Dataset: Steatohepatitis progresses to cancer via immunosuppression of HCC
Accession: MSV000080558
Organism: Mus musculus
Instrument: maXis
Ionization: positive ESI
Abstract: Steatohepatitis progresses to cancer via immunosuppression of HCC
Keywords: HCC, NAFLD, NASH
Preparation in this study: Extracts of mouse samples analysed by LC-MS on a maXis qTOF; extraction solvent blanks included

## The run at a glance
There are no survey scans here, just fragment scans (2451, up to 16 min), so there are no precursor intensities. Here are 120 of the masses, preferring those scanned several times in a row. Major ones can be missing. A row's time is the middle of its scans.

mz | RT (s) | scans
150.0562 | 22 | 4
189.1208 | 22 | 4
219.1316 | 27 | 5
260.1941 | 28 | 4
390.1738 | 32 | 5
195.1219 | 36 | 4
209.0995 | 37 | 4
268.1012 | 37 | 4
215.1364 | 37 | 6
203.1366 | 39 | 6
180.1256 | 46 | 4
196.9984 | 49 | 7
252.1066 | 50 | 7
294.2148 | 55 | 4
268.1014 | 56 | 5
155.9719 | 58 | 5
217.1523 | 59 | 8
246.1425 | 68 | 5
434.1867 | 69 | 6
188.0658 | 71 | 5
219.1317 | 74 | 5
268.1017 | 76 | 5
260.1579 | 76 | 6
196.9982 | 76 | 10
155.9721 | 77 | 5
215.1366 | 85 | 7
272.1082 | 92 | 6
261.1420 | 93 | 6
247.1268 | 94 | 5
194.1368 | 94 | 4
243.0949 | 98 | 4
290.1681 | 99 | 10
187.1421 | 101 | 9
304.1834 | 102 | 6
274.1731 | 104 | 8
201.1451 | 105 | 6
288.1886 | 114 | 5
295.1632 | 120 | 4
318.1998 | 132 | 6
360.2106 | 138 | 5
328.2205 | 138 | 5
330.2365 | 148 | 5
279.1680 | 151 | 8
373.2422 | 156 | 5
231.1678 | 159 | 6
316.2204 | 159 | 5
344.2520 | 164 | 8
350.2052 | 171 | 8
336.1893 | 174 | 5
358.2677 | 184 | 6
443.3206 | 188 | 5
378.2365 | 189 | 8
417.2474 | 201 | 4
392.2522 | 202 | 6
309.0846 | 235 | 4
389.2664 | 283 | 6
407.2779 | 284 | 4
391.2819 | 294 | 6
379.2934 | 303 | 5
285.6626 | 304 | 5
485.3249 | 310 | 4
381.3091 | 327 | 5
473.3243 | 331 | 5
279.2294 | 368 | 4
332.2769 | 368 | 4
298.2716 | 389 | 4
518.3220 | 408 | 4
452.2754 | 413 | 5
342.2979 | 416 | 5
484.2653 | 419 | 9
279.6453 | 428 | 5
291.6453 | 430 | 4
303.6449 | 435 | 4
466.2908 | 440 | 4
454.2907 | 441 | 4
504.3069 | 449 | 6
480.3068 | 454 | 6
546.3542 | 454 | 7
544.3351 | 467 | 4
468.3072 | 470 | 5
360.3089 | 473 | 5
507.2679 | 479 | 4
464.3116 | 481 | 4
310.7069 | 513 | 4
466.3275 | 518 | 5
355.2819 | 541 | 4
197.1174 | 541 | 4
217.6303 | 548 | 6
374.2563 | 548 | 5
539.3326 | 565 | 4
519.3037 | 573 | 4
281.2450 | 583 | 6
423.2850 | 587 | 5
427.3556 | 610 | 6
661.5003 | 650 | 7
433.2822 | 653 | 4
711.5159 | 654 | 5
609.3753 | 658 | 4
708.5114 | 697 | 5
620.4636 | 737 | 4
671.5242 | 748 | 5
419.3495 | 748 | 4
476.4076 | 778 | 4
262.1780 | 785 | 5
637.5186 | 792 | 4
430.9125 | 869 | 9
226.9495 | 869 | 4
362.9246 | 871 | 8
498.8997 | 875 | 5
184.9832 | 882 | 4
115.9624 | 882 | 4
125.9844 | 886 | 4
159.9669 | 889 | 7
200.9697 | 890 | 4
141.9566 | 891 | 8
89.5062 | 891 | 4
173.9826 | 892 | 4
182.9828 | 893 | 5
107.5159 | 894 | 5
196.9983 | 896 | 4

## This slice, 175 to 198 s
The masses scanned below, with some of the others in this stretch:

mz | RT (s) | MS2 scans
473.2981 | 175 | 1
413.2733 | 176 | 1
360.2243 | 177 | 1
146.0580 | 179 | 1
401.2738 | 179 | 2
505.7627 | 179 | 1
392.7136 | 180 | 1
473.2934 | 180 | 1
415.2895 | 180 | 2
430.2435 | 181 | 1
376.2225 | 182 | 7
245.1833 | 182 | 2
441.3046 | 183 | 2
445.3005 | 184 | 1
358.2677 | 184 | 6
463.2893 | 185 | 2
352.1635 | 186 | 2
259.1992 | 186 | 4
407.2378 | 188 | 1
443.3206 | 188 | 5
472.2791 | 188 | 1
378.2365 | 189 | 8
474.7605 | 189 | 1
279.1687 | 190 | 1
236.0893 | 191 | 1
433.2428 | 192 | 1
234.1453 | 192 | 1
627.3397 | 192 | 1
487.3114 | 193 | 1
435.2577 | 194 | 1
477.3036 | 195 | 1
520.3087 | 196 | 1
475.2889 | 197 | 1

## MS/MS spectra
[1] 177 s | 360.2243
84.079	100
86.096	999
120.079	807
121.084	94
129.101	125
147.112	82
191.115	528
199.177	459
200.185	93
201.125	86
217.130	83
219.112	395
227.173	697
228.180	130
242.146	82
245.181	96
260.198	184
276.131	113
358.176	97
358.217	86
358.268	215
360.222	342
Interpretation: Best ion formula, uncertain: C20H30N3O3+. Another ion of the same compound would help confirm this. Confidence 0.58.
Annotated peaks:
  276.131: C14H18N3O3+ loss of C6H12
  219.112: C12H15N2O2+
  201.125: C9H17N2O3+
  147.112: C6H15N2O2+
  129.101: C6H13N2O+
  120.079: C8H10N+
  86.096: C5H12N+
  84.079: C5H10N+

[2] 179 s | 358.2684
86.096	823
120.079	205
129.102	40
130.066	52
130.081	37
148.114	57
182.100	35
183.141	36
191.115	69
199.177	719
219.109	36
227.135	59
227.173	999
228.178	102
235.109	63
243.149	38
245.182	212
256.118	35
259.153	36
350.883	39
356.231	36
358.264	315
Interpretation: Composition C18H36N3O4+; not identified further. This scan alone may not settle the call. Confidence 0.94.
Annotated peaks:
  227.173: C12H23N2O2+
  130.066: C9H8N+
  129.102: C6H13N2O+
  86.096: C5H12N+
Possible structures for C18H35N3O4 [M+H]+ (probability):
  Leu-leu-leu, CC(C)CC(N)C(=O)NC(CC(C)C)C(=O)NC(CC(C)C)C(=O)O, p=15%
  Ile-Ile-Ile, CCC(C)C(N)C(=O)NC(C(=O)NC(C(=O)O)C(C)CC)C(C)CC, p=9%
  Leu-Ile-Ile, CCC(C)C(NC(=O)C(NC(=O)C(N)CC(C)C)C(C)CC)C(=O)O, p=5%
  Leu-Leu-Ile, CCC(C)C(NC(=O)C(CC(C)C)NC(=O)C(N)CC(C)C)C(=O)O, p=5%
  Leu-Ile-Leu, CCC(C)C(NC(=O)C(N)CC(C)C)C(=O)NC(CC(C)C)C(=O)O, p=4%
  not listed, p=62%

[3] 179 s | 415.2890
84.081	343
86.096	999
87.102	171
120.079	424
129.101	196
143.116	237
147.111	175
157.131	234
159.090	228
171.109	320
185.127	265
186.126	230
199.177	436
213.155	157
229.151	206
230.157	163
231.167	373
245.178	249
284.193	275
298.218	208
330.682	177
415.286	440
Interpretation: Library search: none. No confident formula. By mass alone: 86.096 C5H12N+, 84.081 C5H10N+. Often a marker: 86.096 (leucine or isoleucine immonium), 84.081 (lysine or pipecolate immonium); isomers are possible.

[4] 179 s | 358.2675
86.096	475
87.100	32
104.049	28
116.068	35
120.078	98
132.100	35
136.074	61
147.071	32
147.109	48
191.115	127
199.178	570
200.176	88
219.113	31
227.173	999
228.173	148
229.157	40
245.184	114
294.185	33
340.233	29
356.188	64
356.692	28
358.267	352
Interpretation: C18H36N3O4+; most likely C18H35N3O4 as [M+H]+. No structure assigned. Confidence 0.96.
Annotated peaks:
  358.267: C18H36N3O4+ precursor
  245.184: C12H25N2O3+
  229.157: C16H21O+
  227.173: C12H23N2O2+
  200.176: C10H22N3O+
  199.178: C11H23N2O+
  136.074: C8H10NO+
  86.096: C5H12N+
Possible structures for C18H35N3O4 [M+H]+ (probability):
  Leu-leu-leu, CC(C)CC(N)C(=O)NC(CC(C)C)C(=O)NC(CC(C)C)C(=O)O, p=14%
  Ile-Ile-Ile, CCC(C)C(N)C(=O)NC(C(=O)NC(C(=O)O)C(C)CC)C(C)CC, p=4%
  Ile-Leu-Leu, CCC(C)C(N)C(=O)NC(CC(C)C)C(=O)NC(CC(C)C)C(=O)O, p=3%
  Leu-Ile-Leu, CCC(C)C(NC(=O)C(N)CC(C)C)C(=O)NC(CC(C)C)C(=O)O, p=3%
  not listed, p=76%

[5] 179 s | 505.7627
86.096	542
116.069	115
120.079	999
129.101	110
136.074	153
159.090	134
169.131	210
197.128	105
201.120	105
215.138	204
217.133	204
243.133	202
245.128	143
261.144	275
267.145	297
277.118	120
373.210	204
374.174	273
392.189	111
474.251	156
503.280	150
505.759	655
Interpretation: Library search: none. No confident formula. By mass alone: 116.069 C5H10NO2+, 86.096 C5H12N+. Often a marker: 86.096 (leucine or isoleucine immonium); isomers are possible.

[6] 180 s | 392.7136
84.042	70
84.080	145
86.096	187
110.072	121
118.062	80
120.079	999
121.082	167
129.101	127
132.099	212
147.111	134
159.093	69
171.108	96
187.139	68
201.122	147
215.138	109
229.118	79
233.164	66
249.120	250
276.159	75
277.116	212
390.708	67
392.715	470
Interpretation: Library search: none. No confident formula. By mass alone: 147.111 C6H15N2O2+, 86.096 C5H12N+, 84.080 C5H10N+. Often a marker: 86.096 (leucine or isoleucine immonium); isomers are possible.

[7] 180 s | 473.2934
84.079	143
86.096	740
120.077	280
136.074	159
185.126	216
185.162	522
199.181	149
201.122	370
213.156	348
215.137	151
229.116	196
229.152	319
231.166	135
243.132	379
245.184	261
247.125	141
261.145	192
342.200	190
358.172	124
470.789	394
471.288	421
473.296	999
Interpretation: Best ion formula, uncertain: C22H41N4O7+. This spectrum alone may not be enough to confirm it. Confidence 0.52.
Annotated peaks:
  473.296: C22H41N4O7+ precursor
  342.200: C16H28N3O5+
  261.145: C11H21N2O5+
  247.125: C17H15N2+
  245.184: C12H25N2O3+
  243.132: C11H19N2O4+
  229.152: C11H21N2O3+
  215.137: C10H19N2O3+
  201.122: C9H17N2O3+
  199.181: C11H23N2O+
  120.077: C3H10N3O2+
  86.096: C5H12N+
  84.079: C5H10N+

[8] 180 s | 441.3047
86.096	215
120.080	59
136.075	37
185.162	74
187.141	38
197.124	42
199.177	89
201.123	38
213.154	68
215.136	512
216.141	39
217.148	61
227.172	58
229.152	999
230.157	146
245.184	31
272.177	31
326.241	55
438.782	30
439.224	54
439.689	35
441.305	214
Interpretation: Best ion formula, uncertain: C22H41N4O5+. This scan alone may not settle the call. Much of the strong signal is not assigned to this ion.

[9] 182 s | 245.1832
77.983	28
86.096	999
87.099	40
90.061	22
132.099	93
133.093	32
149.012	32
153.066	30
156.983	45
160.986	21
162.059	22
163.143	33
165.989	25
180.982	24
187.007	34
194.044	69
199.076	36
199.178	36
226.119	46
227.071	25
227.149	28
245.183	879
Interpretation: C12H25N2O3+; most likely C12H24N2O3 as [M+H]+. No structure assigned. Confidence 0.86. Likely class: Carboxylic acids and derivatives. This scan alone may not settle the call.
Annotated peaks:
  245.183: C12H25N2O3+ precursor
  86.096: C5H12N+
Possible structures for C12H24N2O3 [M+H]+ (probability):
  Leucylleucine, CC(C)CC(N)C(=O)NC(CC(C)C)C(=O)O, p=17%
  H-Leu-Ile-OH, CCC(C)C(NC(=O)C(N)CC(C)C)C(=O)O, p=4%
  not listed, p=79%

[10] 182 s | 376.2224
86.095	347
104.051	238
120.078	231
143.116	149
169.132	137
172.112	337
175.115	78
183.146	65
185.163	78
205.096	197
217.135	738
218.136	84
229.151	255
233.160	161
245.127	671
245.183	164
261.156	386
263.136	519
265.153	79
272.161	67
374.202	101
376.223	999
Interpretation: Best ion formula, uncertain: C20H30N3O4+. Confidence 0.58.
Annotated peaks:
  376.223: C20H30N3O4+ precursor
  272.161: C12H22N3O4+
  265.153: C14H21N2O3+
  263.136: C14H19N2O3+
  245.127: C14H17N2O2+
  217.135: C13H17N2O+
  205.096: C11H13N2O2+
  185.163: C10H21N2O+
  172.112: C12H14N+
  169.132: C9H17N2O+
  104.051: C7H6N+
  86.095: C5H12N+
Possible structures for C20H29N3O4 [M+H]+ (probability):
  Phe-Pro-Ile, CCC(C)C(NC(=O)C1CCCN1C(=O)C(N)Cc1ccccc1)C(=O)O, p=31%
  Pro-Phe-Ile, CCC(C)C(NC(=O)C(Cc1ccccc1)NC(=O)C1CCCN1)C(=O)O, p=4%
  not listed, p=65%

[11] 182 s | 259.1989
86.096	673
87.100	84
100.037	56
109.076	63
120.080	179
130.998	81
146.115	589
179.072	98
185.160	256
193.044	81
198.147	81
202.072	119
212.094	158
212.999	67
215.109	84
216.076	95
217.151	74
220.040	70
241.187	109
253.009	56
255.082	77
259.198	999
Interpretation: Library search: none. No confident formula. Mass differences fit H2O to 241.187, C3H6 to 217.151. By mass alone: 86.096 C5H12N+. Often a marker: 86.096 (leucine or isoleucine immonium); isomers are possible.

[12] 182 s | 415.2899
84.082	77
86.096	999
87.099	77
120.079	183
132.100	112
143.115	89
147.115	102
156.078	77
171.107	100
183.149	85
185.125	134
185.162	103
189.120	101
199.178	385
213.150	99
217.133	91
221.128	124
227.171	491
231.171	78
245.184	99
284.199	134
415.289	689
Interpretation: C20H39N4O5+; most likely C20H38N4O5 as [M+H]+. No structure assigned. This scan alone may not settle the call. Confidence 0.74.
Annotated peaks:
  415.289: C20H39N4O5+ precursor
  245.184: C12H25N2O3+
  231.171: C11H23N2O3+
  221.128: C12H17N2O2+
  217.133: C13H17N2O+
  199.178: C11H23N2O+
  183.149: C10H19N2O+
  147.115: C11H15+
  86.096: C5H12N+
  84.082: C5H10N+

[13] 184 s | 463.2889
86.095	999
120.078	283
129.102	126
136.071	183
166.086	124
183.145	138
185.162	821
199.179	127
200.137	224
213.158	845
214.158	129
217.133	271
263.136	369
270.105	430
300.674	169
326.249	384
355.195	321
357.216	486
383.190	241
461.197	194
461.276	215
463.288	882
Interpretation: Best ion formula, uncertain: C22H40N4NaO5+. Another ion of the same compound would help confirm this. Confidence 0.77.
Annotated peaks:
  463.288: C22H40N4NaO5+ precursor
  270.105: C9H17N3NaO5+
  199.179: C11H23N2O+
  183.145: C8H20N2NaO+
  166.086: C9H12NO2+
  136.071: C3H10N3O3+
  129.102: C6H13N2O+
  86.095: C5H12N+

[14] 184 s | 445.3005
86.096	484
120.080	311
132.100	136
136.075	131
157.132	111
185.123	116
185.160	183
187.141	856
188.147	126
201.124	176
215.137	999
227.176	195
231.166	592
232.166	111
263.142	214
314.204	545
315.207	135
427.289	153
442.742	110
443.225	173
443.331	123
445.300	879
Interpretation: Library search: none. No confident formula. Mass differences fit H2O to 427.289. By mass alone: 86.096 C5H12N+. Often a marker: 86.096 (leucine or isoleucine immonium); isomers are possible.

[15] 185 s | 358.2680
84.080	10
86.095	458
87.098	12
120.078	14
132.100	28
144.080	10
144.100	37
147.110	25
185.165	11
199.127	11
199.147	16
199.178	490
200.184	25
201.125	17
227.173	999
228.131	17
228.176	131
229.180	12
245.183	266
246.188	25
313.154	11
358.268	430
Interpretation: C18H36N3O4+; most likely C18H35N3O4 as [M+H]+. No structure assigned. Confidence 0.99.
Annotated peaks:
  358.268: C18H36N3O4+ precursor
  245.183: C12H25N2O3+
  227.173: C12H23N2O2+
  86.095: C5H12N+
Possible structures for C18H35N3O4 [M+H]+ (probability):
  Leu-leu-leu, CC(C)CC(N)C(=O)NC(CC(C)C)C(=O)NC(CC(C)C)C(=O)O, p=14%
  Ile-Ile-Ile, CCC(C)C(N)C(=O)NC(C(=O)NC(C(=O)O)C(C)CC)C(C)CC, p=4%
  Ile-Leu-Leu, CCC(C)C(N)C(=O)NC(CC(C)C)C(=O)NC(CC(C)C)C(=O)O, p=3%
  Leu-Ile-Leu, CCC(C)C(NC(=O)C(N)CC(C)C)C(=O)NC(CC(C)C)C(=O)O, p=3%
  not listed, p=76%

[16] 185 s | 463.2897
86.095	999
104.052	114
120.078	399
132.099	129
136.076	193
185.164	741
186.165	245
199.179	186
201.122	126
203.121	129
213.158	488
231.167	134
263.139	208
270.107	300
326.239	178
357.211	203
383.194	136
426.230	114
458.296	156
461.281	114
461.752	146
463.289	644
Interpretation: Best ion formula, uncertain: C22H40N4NaO5+. Another ion of the same compound would help confirm this. Confidence 0.75.
Annotated peaks:
  463.289: C22H40N4NaO5+ precursor
  326.239: C15H33N3NaO3+
  199.179: C11H23N2O+
  185.164: C10H21N2O+
  136.076: C8H10NO+
  86.095: C5H12N+

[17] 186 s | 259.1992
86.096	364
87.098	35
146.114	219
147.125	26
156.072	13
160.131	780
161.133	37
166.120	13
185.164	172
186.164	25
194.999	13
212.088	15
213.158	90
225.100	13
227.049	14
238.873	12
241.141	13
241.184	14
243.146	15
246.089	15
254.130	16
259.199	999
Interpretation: Best ion formula, uncertain: C13H27N2O3+. This scan alone may not settle the call.

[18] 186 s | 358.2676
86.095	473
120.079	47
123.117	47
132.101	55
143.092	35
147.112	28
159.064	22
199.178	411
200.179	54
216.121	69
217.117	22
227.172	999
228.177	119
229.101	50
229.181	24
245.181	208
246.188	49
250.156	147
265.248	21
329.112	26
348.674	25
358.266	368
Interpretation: Composition C18H36N3O4+; not identified further.

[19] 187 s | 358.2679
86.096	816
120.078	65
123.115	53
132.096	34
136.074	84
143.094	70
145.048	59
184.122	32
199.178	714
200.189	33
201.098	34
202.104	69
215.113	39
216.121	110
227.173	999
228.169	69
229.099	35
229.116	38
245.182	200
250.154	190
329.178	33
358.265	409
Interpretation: C18H36N3O4+; most likely C18H35N3O4 as [M+H]+. No structure assigned. Confidence 0.96.
Annotated peaks:
  228.169: C11H22N3O2+
  227.173: C12H23N2O2+
  216.121: C10H18NO4+
  136.074: C8H10NO+
  86.096: C5H12N+
Possible structures for C18H35N3O4 [M+H]+ (probability):
  Leu-leu-leu, CC(C)CC(N)C(=O)NC(CC(C)C)C(=O)NC(CC(C)C)C(=O)O, p=14%
  Ile-Ile-Ile, CCC(C)C(N)C(=O)NC(C(=O)NC(C(=O)O)C(C)CC)C(C)CC, p=4%
  Ile-Leu-Leu, CCC(C)C(N)C(=O)NC(CC(C)C)C(=O)NC(CC(C)C)C(=O)O, p=3%
  Leu-Ile-Leu, CCC(C)C(NC(=O)C(N)CC(C)C)C(=O)NC(CC(C)C)C(=O)O, p=3%
  not listed, p=76%

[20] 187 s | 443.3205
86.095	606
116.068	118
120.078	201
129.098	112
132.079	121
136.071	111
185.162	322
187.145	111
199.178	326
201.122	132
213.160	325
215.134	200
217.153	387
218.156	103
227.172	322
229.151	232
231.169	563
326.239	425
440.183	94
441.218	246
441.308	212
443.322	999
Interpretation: C22H43N4O5+; most likely C22H42N4O5 as [M+H]+. No structure assigned. This scan alone may not settle the call. Confidence 0.91.
Annotated peaks:
  443.322: C22H43N4O5+ precursor
  231.169: C11H23N2O3+
  217.153: C10H21N2O3+
  213.160: C11H21N2O2+
  201.122: C9H17N2O3+
  199.178: C11H23N2O+
  187.145: C9H19N2O2+
  136.071: C3H10N3O3+
  132.079: C9H10N+
  120.078: C3H10N3O2+
  86.095: C5H12N+

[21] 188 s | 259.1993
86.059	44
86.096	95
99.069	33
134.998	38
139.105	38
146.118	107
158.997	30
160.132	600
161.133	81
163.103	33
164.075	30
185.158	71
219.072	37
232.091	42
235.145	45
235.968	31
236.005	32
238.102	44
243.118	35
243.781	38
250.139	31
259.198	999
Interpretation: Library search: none. Tentative formulas, best first: C13H27N2O3+ 0.10. By mass alone: 86.096 C5H12N+, 86.059 C4H8NO+. Often a marker: 86.096 (leucine or isoleucine immonium); isomers are possible.

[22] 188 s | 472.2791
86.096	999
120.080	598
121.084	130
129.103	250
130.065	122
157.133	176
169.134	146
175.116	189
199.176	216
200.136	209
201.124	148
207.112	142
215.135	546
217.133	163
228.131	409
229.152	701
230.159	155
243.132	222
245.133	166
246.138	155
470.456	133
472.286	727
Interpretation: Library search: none. No confident formula. By mass alone: 130.065 C9H8N+, 86.096 C5H12N+. Often a marker: 86.096 (leucine or isoleucine immonium); isomers are possible.

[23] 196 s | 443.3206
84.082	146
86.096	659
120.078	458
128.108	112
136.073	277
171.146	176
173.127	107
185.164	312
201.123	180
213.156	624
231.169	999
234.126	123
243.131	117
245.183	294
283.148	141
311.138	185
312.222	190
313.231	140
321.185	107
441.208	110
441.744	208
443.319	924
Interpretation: C22H43N4O5+; most likely C22H42N4O5 as [M+H]+. No structure assigned. This scan alone may not settle the call. Confidence 0.91.
Annotated peaks:
  443.319: C22H43N4O5+ precursor
  231.169: C11H23N2O3+
  201.123: C9H17N2O3+
  185.164: C10H21N2O+
  173.127: C8H17N2O2+
  128.108: C7H14NO+
  86.096: C5H12N+
  84.082: C5H10N+

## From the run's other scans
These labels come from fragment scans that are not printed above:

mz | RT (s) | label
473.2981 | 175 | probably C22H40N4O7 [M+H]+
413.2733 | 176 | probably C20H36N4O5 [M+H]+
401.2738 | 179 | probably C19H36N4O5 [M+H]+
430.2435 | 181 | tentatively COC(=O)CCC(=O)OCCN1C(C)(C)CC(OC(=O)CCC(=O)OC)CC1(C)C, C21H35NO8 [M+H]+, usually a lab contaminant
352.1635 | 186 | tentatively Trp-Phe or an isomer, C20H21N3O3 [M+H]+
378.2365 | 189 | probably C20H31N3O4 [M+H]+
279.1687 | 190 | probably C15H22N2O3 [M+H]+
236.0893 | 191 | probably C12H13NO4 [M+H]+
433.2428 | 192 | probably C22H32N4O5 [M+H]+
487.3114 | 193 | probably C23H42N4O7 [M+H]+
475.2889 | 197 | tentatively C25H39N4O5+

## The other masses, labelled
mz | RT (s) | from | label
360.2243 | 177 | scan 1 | tentatively C20H30N3O3+
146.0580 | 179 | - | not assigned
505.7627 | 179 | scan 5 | not assigned
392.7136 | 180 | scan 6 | not assigned
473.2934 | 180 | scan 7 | tentatively C22H41N4O7+
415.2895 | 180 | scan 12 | probably C20H38N4O5 [M+H]+
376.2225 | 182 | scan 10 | tentatively C20H30N3O4+
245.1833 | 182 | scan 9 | probably C12H24N2O3 [M+H]+
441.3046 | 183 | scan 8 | tentatively C22H41N4O5+ (the spectrum may be mixed)
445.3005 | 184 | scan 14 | not assigned
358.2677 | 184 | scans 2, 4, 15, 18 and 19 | probably C18H35N3O4 [M+H]+
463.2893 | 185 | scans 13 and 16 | tentatively C22H40N4NaO5+
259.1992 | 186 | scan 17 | tentatively C13H27N2O3+
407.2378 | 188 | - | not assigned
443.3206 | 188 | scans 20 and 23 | probably C22H42N4O5 [M+H]+
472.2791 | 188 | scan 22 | not assigned
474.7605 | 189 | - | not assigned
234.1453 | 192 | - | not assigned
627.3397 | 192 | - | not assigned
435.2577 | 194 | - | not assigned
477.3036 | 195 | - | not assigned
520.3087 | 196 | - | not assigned